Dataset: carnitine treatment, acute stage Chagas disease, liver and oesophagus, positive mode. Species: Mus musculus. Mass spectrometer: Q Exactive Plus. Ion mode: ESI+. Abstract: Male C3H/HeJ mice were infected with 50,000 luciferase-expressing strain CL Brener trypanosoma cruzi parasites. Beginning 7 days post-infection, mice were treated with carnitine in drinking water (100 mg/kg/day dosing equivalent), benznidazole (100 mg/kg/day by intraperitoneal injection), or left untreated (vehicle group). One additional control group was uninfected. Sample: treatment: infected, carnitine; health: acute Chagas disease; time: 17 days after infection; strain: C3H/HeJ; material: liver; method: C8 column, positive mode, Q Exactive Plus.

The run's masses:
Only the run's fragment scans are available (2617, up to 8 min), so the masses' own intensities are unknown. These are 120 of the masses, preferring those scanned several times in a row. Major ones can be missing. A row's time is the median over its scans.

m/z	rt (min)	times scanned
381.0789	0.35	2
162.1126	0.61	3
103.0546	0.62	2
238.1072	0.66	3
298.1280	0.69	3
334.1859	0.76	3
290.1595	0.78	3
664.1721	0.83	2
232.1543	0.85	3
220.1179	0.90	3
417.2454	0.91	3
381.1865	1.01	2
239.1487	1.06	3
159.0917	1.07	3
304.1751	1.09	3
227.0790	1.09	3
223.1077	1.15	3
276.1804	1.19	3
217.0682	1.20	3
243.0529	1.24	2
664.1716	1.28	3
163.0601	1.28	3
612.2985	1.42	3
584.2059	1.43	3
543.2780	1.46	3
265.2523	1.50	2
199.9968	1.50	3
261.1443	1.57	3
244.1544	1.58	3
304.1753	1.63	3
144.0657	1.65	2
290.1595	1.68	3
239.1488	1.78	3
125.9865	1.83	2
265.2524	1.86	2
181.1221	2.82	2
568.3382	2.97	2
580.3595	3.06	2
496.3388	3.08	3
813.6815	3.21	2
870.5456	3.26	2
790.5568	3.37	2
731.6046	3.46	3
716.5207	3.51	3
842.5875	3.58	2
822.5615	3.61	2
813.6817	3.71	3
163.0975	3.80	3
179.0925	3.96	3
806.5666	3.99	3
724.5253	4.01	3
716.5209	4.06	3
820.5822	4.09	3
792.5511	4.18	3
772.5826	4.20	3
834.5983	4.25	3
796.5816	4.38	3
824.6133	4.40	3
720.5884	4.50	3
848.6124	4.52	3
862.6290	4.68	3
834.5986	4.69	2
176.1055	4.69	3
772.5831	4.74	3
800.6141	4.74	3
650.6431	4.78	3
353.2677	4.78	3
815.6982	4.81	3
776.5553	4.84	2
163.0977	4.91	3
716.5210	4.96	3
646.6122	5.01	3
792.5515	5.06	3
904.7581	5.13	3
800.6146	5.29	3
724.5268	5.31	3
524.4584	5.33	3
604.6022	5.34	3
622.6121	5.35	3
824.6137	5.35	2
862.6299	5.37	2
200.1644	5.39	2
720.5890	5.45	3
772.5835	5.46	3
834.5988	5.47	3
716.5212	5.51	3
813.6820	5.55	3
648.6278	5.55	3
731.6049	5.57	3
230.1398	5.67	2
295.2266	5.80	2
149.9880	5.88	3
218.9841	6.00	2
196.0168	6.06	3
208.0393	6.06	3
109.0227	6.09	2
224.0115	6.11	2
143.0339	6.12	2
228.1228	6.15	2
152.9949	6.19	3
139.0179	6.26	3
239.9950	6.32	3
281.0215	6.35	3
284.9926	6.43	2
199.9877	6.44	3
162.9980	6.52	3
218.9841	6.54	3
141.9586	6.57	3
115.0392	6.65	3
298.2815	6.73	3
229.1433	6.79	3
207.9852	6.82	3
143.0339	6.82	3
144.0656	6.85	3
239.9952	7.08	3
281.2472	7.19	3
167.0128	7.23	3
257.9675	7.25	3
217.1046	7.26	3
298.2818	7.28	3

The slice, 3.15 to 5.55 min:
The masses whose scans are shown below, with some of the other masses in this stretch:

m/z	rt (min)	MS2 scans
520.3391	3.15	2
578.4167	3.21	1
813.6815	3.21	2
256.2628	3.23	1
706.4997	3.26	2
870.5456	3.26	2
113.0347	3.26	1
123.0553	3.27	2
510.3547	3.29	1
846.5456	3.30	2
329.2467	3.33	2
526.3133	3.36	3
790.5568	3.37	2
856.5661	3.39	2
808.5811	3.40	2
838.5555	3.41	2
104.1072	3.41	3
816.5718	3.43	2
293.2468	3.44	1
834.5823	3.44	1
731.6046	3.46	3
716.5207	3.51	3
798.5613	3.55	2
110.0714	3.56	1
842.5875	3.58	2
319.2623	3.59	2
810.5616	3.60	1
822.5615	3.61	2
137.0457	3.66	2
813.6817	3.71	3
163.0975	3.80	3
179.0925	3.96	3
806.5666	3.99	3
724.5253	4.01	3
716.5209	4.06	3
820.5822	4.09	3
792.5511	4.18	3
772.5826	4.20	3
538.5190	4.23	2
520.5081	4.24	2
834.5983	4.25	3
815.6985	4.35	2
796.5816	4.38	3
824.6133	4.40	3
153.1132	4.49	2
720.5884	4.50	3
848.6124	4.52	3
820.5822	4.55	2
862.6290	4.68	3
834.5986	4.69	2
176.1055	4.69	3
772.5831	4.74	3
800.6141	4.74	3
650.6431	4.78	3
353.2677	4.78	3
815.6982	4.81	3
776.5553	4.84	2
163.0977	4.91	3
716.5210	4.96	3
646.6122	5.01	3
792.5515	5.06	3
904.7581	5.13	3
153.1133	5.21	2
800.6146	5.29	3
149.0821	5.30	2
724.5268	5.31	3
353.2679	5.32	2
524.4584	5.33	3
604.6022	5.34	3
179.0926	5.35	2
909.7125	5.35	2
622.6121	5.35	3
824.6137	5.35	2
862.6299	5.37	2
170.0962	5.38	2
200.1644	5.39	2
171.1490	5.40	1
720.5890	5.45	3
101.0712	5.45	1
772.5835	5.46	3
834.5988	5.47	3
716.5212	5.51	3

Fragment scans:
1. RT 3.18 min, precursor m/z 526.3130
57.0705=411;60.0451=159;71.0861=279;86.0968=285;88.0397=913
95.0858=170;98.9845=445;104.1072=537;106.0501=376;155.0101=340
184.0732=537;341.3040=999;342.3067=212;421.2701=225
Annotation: Tentatively the lipid LPS 18:0 (C24H48NO9P, [M+H]+).
Annotated peaks: 57.0705 C4H9+; 60.0451 C2H6NO+; 71.0861 C5H11+; 86.0968 C5H12N+; 88.0397 C3H6NO2+; 95.0858 C7H11+; 98.9845 H4O4P+; 104.1072 C5H14NO+; 106.0501 C3H8NO3+; 155.0101 C3H8O5P+; 184.0732 C5H15NO4P+; 341.3040 C21H41O3+; 421.2701 C21H42O6P+

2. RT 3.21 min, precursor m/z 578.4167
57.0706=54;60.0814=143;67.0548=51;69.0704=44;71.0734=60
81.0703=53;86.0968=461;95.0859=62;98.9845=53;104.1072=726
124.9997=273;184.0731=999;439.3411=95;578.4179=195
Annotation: LPC 22:1, C30H60NO7P, [M+H]+; lysophosphatidylcholine by its class-specific fragments.
Annotated peaks: 57.0706 C4H9+; 60.0814 C3H10N+; 67.0548 C5H7+; 69.0704 C5H9+; 81.0703 C6H9+; 86.0968 C5H12N+; 95.0859 C7H11+; 98.9845 H4O4P+; 104.1072 C5H14NO+; 124.9997 C2H6O4P+; 184.0731 C5H15NO4P+; 578.4179 C30H61NO7P+ precursor

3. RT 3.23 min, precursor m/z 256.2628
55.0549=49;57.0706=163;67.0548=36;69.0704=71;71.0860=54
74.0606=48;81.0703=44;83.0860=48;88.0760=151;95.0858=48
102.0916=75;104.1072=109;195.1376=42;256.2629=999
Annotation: Composition C16H34NO+; not identified further.
Structure candidates, most likely first: Palmitamide, CCCCCCCCCCCCCCCC(N)=O as [M+H]+ (0.12); hexadec-11-en-2-one, CCCCC=CCCCCCCCCC(C)=O as [M+NH4]+ (0.06); something else (0.82)
Annotated peaks: 55.0549 C4H7+; 57.0706 C4H9+; 67.0548 C5H7+; 69.0704 C5H9+; 71.0860 C5H11+; 74.0606 C3H8NO+; 81.0703 C6H9+; 83.0860 C6H11+; 88.0760 C4H10NO+; 95.0858 C7H11+; 102.0916 C5H12NO+; 104.1072 C5H14NO+; 256.2629 C16H34NO+ precursor

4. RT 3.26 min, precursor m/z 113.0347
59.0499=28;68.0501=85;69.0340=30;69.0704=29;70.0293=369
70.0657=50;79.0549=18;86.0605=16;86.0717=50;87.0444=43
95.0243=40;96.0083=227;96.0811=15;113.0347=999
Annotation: Ion C4H5N2O2+, likely [M+H]+ of C4H4N2O2; structure open.
Structure candidates for C4H4N2O2 [M+H]+, most likely first: Uracil, O=c1cc[nH]c(=O)[nH]1 (0.41); something else (0.59)
Annotated peaks: 70.0293 C3H4NO+ (loss of HNCO); 95.0243 C4H3N2O+ (loss of H2O); 96.0083 C4H2NO2+ (loss of NH3); 113.0347 C4H5N2O2+ precursor

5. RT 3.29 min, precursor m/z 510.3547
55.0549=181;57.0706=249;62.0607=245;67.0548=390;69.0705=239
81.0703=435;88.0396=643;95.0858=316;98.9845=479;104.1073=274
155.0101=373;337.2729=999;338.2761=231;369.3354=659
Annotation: Composition C25H53NO7P+; not identified further.
Annotated peaks: 55.0549 C4H7+; 57.0706 C4H9+; 62.0607 C2H8NO+; 67.0548 C5H7+; 69.0705 C5H9+; 81.0703 C6H9+; 88.0396 C3H6NO2+; 95.0858 C7H11+; 98.9845 H4O4P+; 104.1073 C5H14NO+; 155.0101 C3H8O5P+; 369.3354 C23H45O3+

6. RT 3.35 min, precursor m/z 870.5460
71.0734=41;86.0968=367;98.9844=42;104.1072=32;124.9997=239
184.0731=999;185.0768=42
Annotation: Tentative composition C46H81NO12P+.
Structure candidates, most likely first: CCCCCC(O)C=CC1C(=O)CC(O)C1CCCCCCC(=O)OC(COC(=O)CCCCCCCCc1oc(CCC)c(C)c1C)COP(=O)(O)OCC[N+](C)(C)C as [M+H]+ (0.15); CCCCCC(O)C=CC1C(=O)CC(O)C1CCCCCCC(=O)OCC(COP(=O)(O)OCC[N+](C)(C)C)OC(=O)CCCCCCCCc1oc(CCC)c(C)c1C as [M+H]+ (0.08); CCC=CCC(C=CC1C2CC(OO2)C1CC=CCCCC(=O)OC(COC(=O)CCCCCCCC=CCCCCCCCC)COP(=O)([O-])OCC[N+](C)(C)C)OO as [M+H]+ (0.03); something else (0.74)
Annotated peaks: 86.0968 C5H12N+; 98.9844 H4O4P+; 124.9997 C2H6O4P+; 184.0731 C5H15NO4P+

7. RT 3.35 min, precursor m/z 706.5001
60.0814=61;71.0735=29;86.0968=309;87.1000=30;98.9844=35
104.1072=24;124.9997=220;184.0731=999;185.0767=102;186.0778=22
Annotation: Fragments with one fitting formula: 86.0968 C5H12N+, 60.0814 C3H10N+. Formula: undetermined. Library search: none.

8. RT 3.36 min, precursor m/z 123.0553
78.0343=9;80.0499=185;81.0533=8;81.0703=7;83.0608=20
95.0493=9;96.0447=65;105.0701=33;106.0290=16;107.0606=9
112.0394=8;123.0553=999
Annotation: [M+H]+ of C6H6N2O; best candidate, uncertain: Nicotinamide, NC(=O)c1cccnc1.
Structure candidates for C6H6N2O [M+H]+, most likely first: Nicotinamide, NC(=O)c1cccnc1 (0.58); something else (0.42)
Annotated peaks: 78.0343 C5H4N+ (loss of CH3NO); 80.0499 C5H6N+ (loss of HNCO); 96.0447 C5H6NO+ (loss of HCN); 106.0290 C6H4NO+ (loss of NH3); 123.0553 C6H7N2O+ precursor

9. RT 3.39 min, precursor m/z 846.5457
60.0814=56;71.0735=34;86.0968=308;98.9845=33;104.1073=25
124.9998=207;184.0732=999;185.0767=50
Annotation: Tentatively the lipid PC 36:4;O4 (C44H80NO12P, [M+H]+).
Annotated peaks: 60.0814 C3H10N+; 86.0968 C5H12N+; 124.9998 C2H6O4P+; 184.0732 C5H15NO4P+

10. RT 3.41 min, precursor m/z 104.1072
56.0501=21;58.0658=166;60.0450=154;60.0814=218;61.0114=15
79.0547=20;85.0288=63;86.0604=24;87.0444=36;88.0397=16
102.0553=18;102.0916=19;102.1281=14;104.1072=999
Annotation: Tentative composition C5H14NO+. Possibly formed in the source.
Annotated peaks: 56.0501 C3H6N+; 58.0658 C3H8N+ (loss of C2H6O); 60.0450 C2H6NO+ (loss of C3H8); 60.0814 C3H10N+ (loss of C2H4O); 104.1072 C5H14NO+ precursor

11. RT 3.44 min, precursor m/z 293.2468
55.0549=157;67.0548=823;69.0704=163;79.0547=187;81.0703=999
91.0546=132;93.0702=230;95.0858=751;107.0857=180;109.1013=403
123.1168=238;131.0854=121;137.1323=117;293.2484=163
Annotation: Tentatively the lipid FA 18:3 methyl ester (C19H32O2, [M+H]+).
Annotated peaks: 55.0549 C4H7+; 67.0548 C5H7+; 69.0704 C5H9+; 79.0547 C6H7+; 81.0703 C6H9+; 91.0546 C7H7+; 93.0702 C7H9+; 95.0858 C7H11+; 107.0857 C8H11+; 109.1013 C8H13+; 123.1168 C9H15+; 131.0854 C10H11+; 137.1323 C10H17+; 293.2484 C19H33O2+ precursor

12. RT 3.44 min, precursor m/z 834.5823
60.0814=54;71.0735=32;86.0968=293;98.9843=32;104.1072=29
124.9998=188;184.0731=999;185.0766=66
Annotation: Tentatively the lipid PC 36:2;O3 (C44H84NO11P, [M+H]+).
Annotated peaks: 60.0814 C3H10N+; 86.0968 C5H12N+; 124.9998 C2H6O4P+; 184.0731 C5H15NO4P+

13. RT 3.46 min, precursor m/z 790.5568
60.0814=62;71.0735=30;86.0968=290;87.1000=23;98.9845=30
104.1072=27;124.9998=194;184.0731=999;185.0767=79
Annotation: Tentatively the lipid PC 34:2;O2 (C42H80NO10P, [M+H]+).
Annotated peaks: 60.0814 C3H10N+; 86.0968 C5H12N+; 124.9998 C2H6O4P+; 184.0731 C5H15NO4P+

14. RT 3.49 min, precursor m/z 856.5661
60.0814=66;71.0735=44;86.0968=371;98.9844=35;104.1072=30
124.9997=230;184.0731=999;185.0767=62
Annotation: Appears at about the same time as scan 12, and the two masses fit one molecule, C44H84NO11P, as [M+H]+ there and [M+Na]+ here. From this scan alone: Fragments with one fitting formula: 86.0968 C5H12N+, 60.0814 C3H10N+. Formula: undetermined. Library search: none.

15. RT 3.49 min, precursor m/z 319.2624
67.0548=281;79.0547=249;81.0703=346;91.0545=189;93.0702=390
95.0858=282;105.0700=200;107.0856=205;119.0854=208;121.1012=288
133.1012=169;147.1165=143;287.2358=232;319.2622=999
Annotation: Tentatively the lipid FA 20:3;O methyl ester (C21H36O3, [M+H-H2O]+).
Annotated peaks: 67.0548 C5H7+; 79.0547 C6H7+; 81.0703 C6H9+; 91.0545 C7H7+; 93.0702 C7H9+; 95.0858 C7H11+; 105.0700 C8H9+; 107.0856 C8H11+; 119.0854 C9H11+; 121.1012 C9H13+; 133.1012 C10H13+; 147.1165 C11H15+; 319.2622 C21H35O2+ precursor

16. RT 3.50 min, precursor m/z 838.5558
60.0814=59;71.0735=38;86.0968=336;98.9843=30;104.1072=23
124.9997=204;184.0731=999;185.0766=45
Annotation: Tentative composition C44H82NNaO10P+. Class: Glycerophospholipids. Another ion of the same compound would help confirm this.
Annotated peaks: 60.0814 C3H10N+; 86.0968 C5H12N+

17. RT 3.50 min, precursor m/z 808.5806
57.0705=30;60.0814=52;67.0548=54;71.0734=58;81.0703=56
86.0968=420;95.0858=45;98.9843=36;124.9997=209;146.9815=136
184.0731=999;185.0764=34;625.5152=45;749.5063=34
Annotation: Tentative composition C44H84NNaO8P+.
Annotated peaks: 60.0814 C3H10N+; 67.0548 C5H7+; 81.0703 C6H9+; 86.0968 C5H12N+; 95.0858 C7H11+; 146.9815 C2H5NaO4P+

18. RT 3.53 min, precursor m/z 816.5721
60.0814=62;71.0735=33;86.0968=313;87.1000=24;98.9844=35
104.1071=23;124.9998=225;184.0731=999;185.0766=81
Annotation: Elutes with scan 12, and together they fit one molecule, C44H84NO11P, as [M+H]+ there and [M+H-H2O]+ here. So this ion is probably C44H83NO10P+.
Annotated peaks: 60.0814 C3H10N+; 86.0968 C5H12N+; 124.9998 C2H6O4P+; 184.0731 C5H15NO4P+

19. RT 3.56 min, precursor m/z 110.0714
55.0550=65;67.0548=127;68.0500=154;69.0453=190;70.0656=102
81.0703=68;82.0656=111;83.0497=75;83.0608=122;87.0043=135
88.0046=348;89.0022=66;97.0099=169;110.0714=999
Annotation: Composition C5H8N3+; not identified further.

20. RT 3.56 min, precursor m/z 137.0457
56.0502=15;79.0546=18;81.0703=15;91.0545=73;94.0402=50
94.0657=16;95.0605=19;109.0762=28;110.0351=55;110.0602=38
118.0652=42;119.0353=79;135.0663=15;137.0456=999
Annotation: Ion C5H5N4O+, likely [M+H]+ of C5H4N4O; structure open.

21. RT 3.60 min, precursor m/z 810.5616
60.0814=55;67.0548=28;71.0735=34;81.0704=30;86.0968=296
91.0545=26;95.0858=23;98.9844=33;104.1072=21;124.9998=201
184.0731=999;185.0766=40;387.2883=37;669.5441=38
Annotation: Tentative composition C45H81NO9P+.
Annotated peaks: 60.0814 C3H10N+; 86.0968 C5H12N+; 124.9998 C2H6O4P+; 184.0731 C5H15NO4P+

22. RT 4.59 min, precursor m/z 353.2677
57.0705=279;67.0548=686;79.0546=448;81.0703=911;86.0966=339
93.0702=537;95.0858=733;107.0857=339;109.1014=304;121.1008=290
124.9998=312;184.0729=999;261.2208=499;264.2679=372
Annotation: Fragments with one fitting formula: 121.1008 C9H13+, 109.1014 C8H13+, 107.0857 C8H11+, 95.0858 C7H11+, 93.0702 C7H9+, 86.0966 C5H12N+, 81.0703 C6H9+, 79.0546 C6H7+, 67.0548 C5H7+, 57.0705 C4H9+. Formula: undetermined. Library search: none.

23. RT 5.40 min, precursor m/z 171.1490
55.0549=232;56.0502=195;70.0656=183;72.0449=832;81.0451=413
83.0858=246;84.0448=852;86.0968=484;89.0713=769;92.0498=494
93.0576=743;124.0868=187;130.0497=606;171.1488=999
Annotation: Tentative composition C9H19N2O+.
Annotated peaks: 55.0549 C4H7+; 56.0502 C3H6N+; 70.0656 C4H8N+; 72.0449 C3H6NO+ (loss of C6H13N); 81.0451 C4H5N2+; 83.0858 C6H11+ (loss of C3H8N2O); 84.0448 C4H6NO+ (loss of C5H13N); 86.0968 C5H12N+ (loss of C4H7NO); 89.0713 C3H9N2O+ (loss of C6H10); 92.0498 C6H6N+; 93.0576 C6H7N+•; 171.1488 C9H19N2O+ precursor

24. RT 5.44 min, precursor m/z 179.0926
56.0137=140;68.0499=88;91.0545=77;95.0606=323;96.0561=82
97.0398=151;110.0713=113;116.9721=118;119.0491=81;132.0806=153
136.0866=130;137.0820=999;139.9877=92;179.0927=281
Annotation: Ion C8H11N4O+, likely [M+H]+ of C8H10N4O; structure open.
Annotated peaks: 56.0137 C2H2NO+; 68.0499 C4H6N+; 95.0606 C5H7N2+ (loss of C3H4N2O); 96.0561 C4H6N3+ (loss of C4H5NO); 97.0398 C4H5N2O+ (loss of C4H6N2); 110.0713 C5H8N3+ (loss of C3H3NO); 136.0866 C7H10N3+ (loss of HNCO); 137.0820 C6H9N4+ (loss of C2H2O); 179.0927 C8H11N4O+ precursor

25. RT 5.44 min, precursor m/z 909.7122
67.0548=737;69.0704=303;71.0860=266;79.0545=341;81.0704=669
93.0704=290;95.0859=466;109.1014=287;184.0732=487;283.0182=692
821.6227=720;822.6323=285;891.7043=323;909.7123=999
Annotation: Precursor loses H2O to 891.7043. Fragments with one fitting formula: 109.1014 C8H13+, 95.0859 C7H11+, 93.0704 C7H9+, 81.0704 C6H9+, 79.0545 C6H7+, 71.0860 C5H11+, 69.0704 C5H9+, 67.0548 C5H7+. Formula: undetermined. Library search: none.

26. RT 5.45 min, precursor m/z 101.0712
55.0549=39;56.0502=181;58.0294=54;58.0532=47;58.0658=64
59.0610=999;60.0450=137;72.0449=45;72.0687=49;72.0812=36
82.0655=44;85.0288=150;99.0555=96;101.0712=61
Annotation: Ion C4H9N2O+, likely [M+H]+ of C4H8N2O; structure open.
Annotated peaks: 56.0502 C3H6N+ (loss of CH3NO); 58.0294 C2H4NO+ (loss of C2H5N); 58.0658 C3H8N+ (loss of HNCO); 59.0610 C2H7N2+ (loss of C2H2O); 60.0450 C2H6NO+ (loss of C2H3N); 72.0449 C3H6NO+ (loss of CH3N); 101.0712 C4H9N2O+ precursor

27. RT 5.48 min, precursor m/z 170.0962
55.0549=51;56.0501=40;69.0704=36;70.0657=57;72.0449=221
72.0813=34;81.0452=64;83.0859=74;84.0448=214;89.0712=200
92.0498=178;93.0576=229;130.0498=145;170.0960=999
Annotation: Composition C12H12N+; not identified further.

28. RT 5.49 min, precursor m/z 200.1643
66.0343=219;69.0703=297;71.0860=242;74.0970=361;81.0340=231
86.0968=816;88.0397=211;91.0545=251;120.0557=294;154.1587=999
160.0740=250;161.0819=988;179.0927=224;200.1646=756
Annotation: Ion C11H22NO2+, likely [M+H]+ of C11H21NO2; structure open.
Annotated peaks: 66.0343 C4H4N+; 69.0703 C5H9+; 71.0860 C5H11+; 74.0970 C4H12N+; 81.0340 C5H5O+; 86.0968 C5H12N+; 88.0397 C3H6NO2+; 91.0545 C7H7+; 154.1587 C10H20N+ (loss of CH2O2); 200.1646 C11H22NO2+ precursor

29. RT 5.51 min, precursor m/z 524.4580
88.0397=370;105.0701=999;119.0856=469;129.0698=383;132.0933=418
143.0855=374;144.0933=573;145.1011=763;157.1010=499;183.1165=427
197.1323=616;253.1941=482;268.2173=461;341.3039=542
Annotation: Fragments with one fitting formula: 157.1010 C12H13+, 145.1011 C11H13+, 143.0855 C11H11+, 129.0698 C10H9+, 119.0856 C9H11+, 105.0701 C8H9+, 88.0397 C3H6NO2+. Formula: undetermined. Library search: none.

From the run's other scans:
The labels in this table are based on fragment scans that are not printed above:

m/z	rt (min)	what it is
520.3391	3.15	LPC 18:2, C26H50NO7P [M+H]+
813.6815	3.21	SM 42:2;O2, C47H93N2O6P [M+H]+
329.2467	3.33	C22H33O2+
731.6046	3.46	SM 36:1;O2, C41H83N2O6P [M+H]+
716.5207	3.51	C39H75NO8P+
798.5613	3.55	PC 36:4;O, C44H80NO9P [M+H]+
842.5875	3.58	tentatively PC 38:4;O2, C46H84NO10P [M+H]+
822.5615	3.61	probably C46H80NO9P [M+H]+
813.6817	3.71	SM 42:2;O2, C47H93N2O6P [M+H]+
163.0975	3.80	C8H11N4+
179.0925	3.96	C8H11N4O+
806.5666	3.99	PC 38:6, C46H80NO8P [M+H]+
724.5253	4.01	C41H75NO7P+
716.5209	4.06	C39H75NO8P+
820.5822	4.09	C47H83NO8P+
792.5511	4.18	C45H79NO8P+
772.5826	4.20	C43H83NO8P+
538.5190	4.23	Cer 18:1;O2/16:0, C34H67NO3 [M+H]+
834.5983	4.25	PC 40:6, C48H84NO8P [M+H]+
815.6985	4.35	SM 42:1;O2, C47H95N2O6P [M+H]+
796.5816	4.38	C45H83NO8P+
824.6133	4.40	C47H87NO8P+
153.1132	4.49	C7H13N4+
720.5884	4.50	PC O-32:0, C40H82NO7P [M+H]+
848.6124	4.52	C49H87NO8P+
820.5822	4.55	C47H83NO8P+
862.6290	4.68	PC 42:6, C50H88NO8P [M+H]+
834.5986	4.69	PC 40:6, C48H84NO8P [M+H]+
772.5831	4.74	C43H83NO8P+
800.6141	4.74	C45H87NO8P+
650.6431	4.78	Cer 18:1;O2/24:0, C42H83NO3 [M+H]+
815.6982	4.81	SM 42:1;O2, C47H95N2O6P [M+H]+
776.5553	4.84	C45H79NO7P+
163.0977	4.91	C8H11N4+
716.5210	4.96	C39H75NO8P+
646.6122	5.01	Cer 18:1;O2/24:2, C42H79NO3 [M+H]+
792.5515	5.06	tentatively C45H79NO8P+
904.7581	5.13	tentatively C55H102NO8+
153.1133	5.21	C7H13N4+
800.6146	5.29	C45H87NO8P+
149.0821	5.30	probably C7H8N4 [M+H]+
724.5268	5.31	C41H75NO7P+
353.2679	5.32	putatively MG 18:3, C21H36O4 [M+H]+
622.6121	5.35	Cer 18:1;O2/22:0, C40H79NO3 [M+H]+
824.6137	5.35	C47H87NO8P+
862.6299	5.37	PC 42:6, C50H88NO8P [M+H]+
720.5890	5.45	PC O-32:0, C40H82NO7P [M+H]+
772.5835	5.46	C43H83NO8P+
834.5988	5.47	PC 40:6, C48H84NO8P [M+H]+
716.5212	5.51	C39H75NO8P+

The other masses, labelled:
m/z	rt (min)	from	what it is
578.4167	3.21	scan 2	LPC 22:1, C30H60NO7P [M+H]+
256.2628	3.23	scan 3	C16H34NO+
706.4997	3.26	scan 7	unassigned
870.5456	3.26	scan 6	tentatively C46H81NO12P+
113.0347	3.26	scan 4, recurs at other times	probably C4H4N2O2 [M+H]+ (perhaps background, or a peak's tail)
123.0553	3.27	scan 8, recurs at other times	tentatively Nicotinamide, C6H6N2O [M+H]+ (perhaps background, or a peak's tail)
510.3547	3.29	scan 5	C25H53NO7P+
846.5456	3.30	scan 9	tentatively PC 36:4;O4, C44H80NO12P [M+H]+
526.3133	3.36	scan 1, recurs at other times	tentatively LPS 18:0, C24H48NO9P [M+H]+ (perhaps background, or a peak's tail)
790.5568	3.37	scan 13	tentatively PC 34:2;O2, C42H80NO10P [M+H]+
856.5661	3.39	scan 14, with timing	probably [M+Na]+ of the molecule that gives 834.5823 (tentatively PC 36:2;O3)
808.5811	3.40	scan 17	tentatively C44H84NNaO8P+
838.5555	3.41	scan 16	tentatively C44H82NNaO10P+
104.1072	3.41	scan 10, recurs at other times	tentatively C5H14NO+ (perhaps background, or a peak's tail)
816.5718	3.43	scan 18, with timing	probably [M+H-H2O]+ of the molecule that gives 834.5823 (tentatively PC 36:2;O3)
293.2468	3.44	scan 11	tentatively FA 18:3 methyl ester, C19H32O2 [M+H]+
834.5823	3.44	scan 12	tentatively PC 36:2;O3, C44H84NO11P [M+H]+
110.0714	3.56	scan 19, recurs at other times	probably C5H8N3+ (perhaps background, or a peak's tail)
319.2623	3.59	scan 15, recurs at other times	tentatively FA 20:3;O methyl ester, C21H36O3 [M+H-H2O]+ (perhaps background, or a peak's tail)
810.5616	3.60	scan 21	tentatively C45H81NO9P+
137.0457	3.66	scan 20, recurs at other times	probably C5H4N4O [M+H]+ (perhaps background, or a peak's tail)
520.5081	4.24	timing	probably [M+H-H2O]+ of the molecule that gives 538.5190 (Cer 18:1;O2/16:0)
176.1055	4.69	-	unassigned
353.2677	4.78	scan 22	unassigned
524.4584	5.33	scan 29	unassigned
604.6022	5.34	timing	probably [M+H-H2O]+ of the molecule that gives 622.6121 (Cer 18:1;O2/22:0)
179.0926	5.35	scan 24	probably C8H10N4O [M+H]+
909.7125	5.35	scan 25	unassigned
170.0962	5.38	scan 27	probably C12H12N+
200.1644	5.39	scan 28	probably C11H21NO2 [M+H]+
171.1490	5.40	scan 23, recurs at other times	tentatively C9H19N2O+ (perhaps background, or a peak's tail)
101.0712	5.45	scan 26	probably C4H8N2O [M+H]+

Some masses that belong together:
- At 3.44 min, 3 masses probably come from one molecule, tentatively PC 36:2;O3 (C44H84NO11P): 834.5823 [M+H]+, 856.5661 [M+Na]+ and 816.5718 [M+H-H2O]+.
- At 4.23 min, 2 masses probably come from one molecule, Cer 18:1;O2/16:0 (C34H67NO3): 538.5190 [M+H]+ and 520.5081 [M+H-H2O]+.
- At 5.35 min, 2 masses probably come from one molecule, Cer 18:1;O2/22:0 (C40H79NO3): 622.6121 [M+H]+ and 604.6022 [M+H-H2O]+.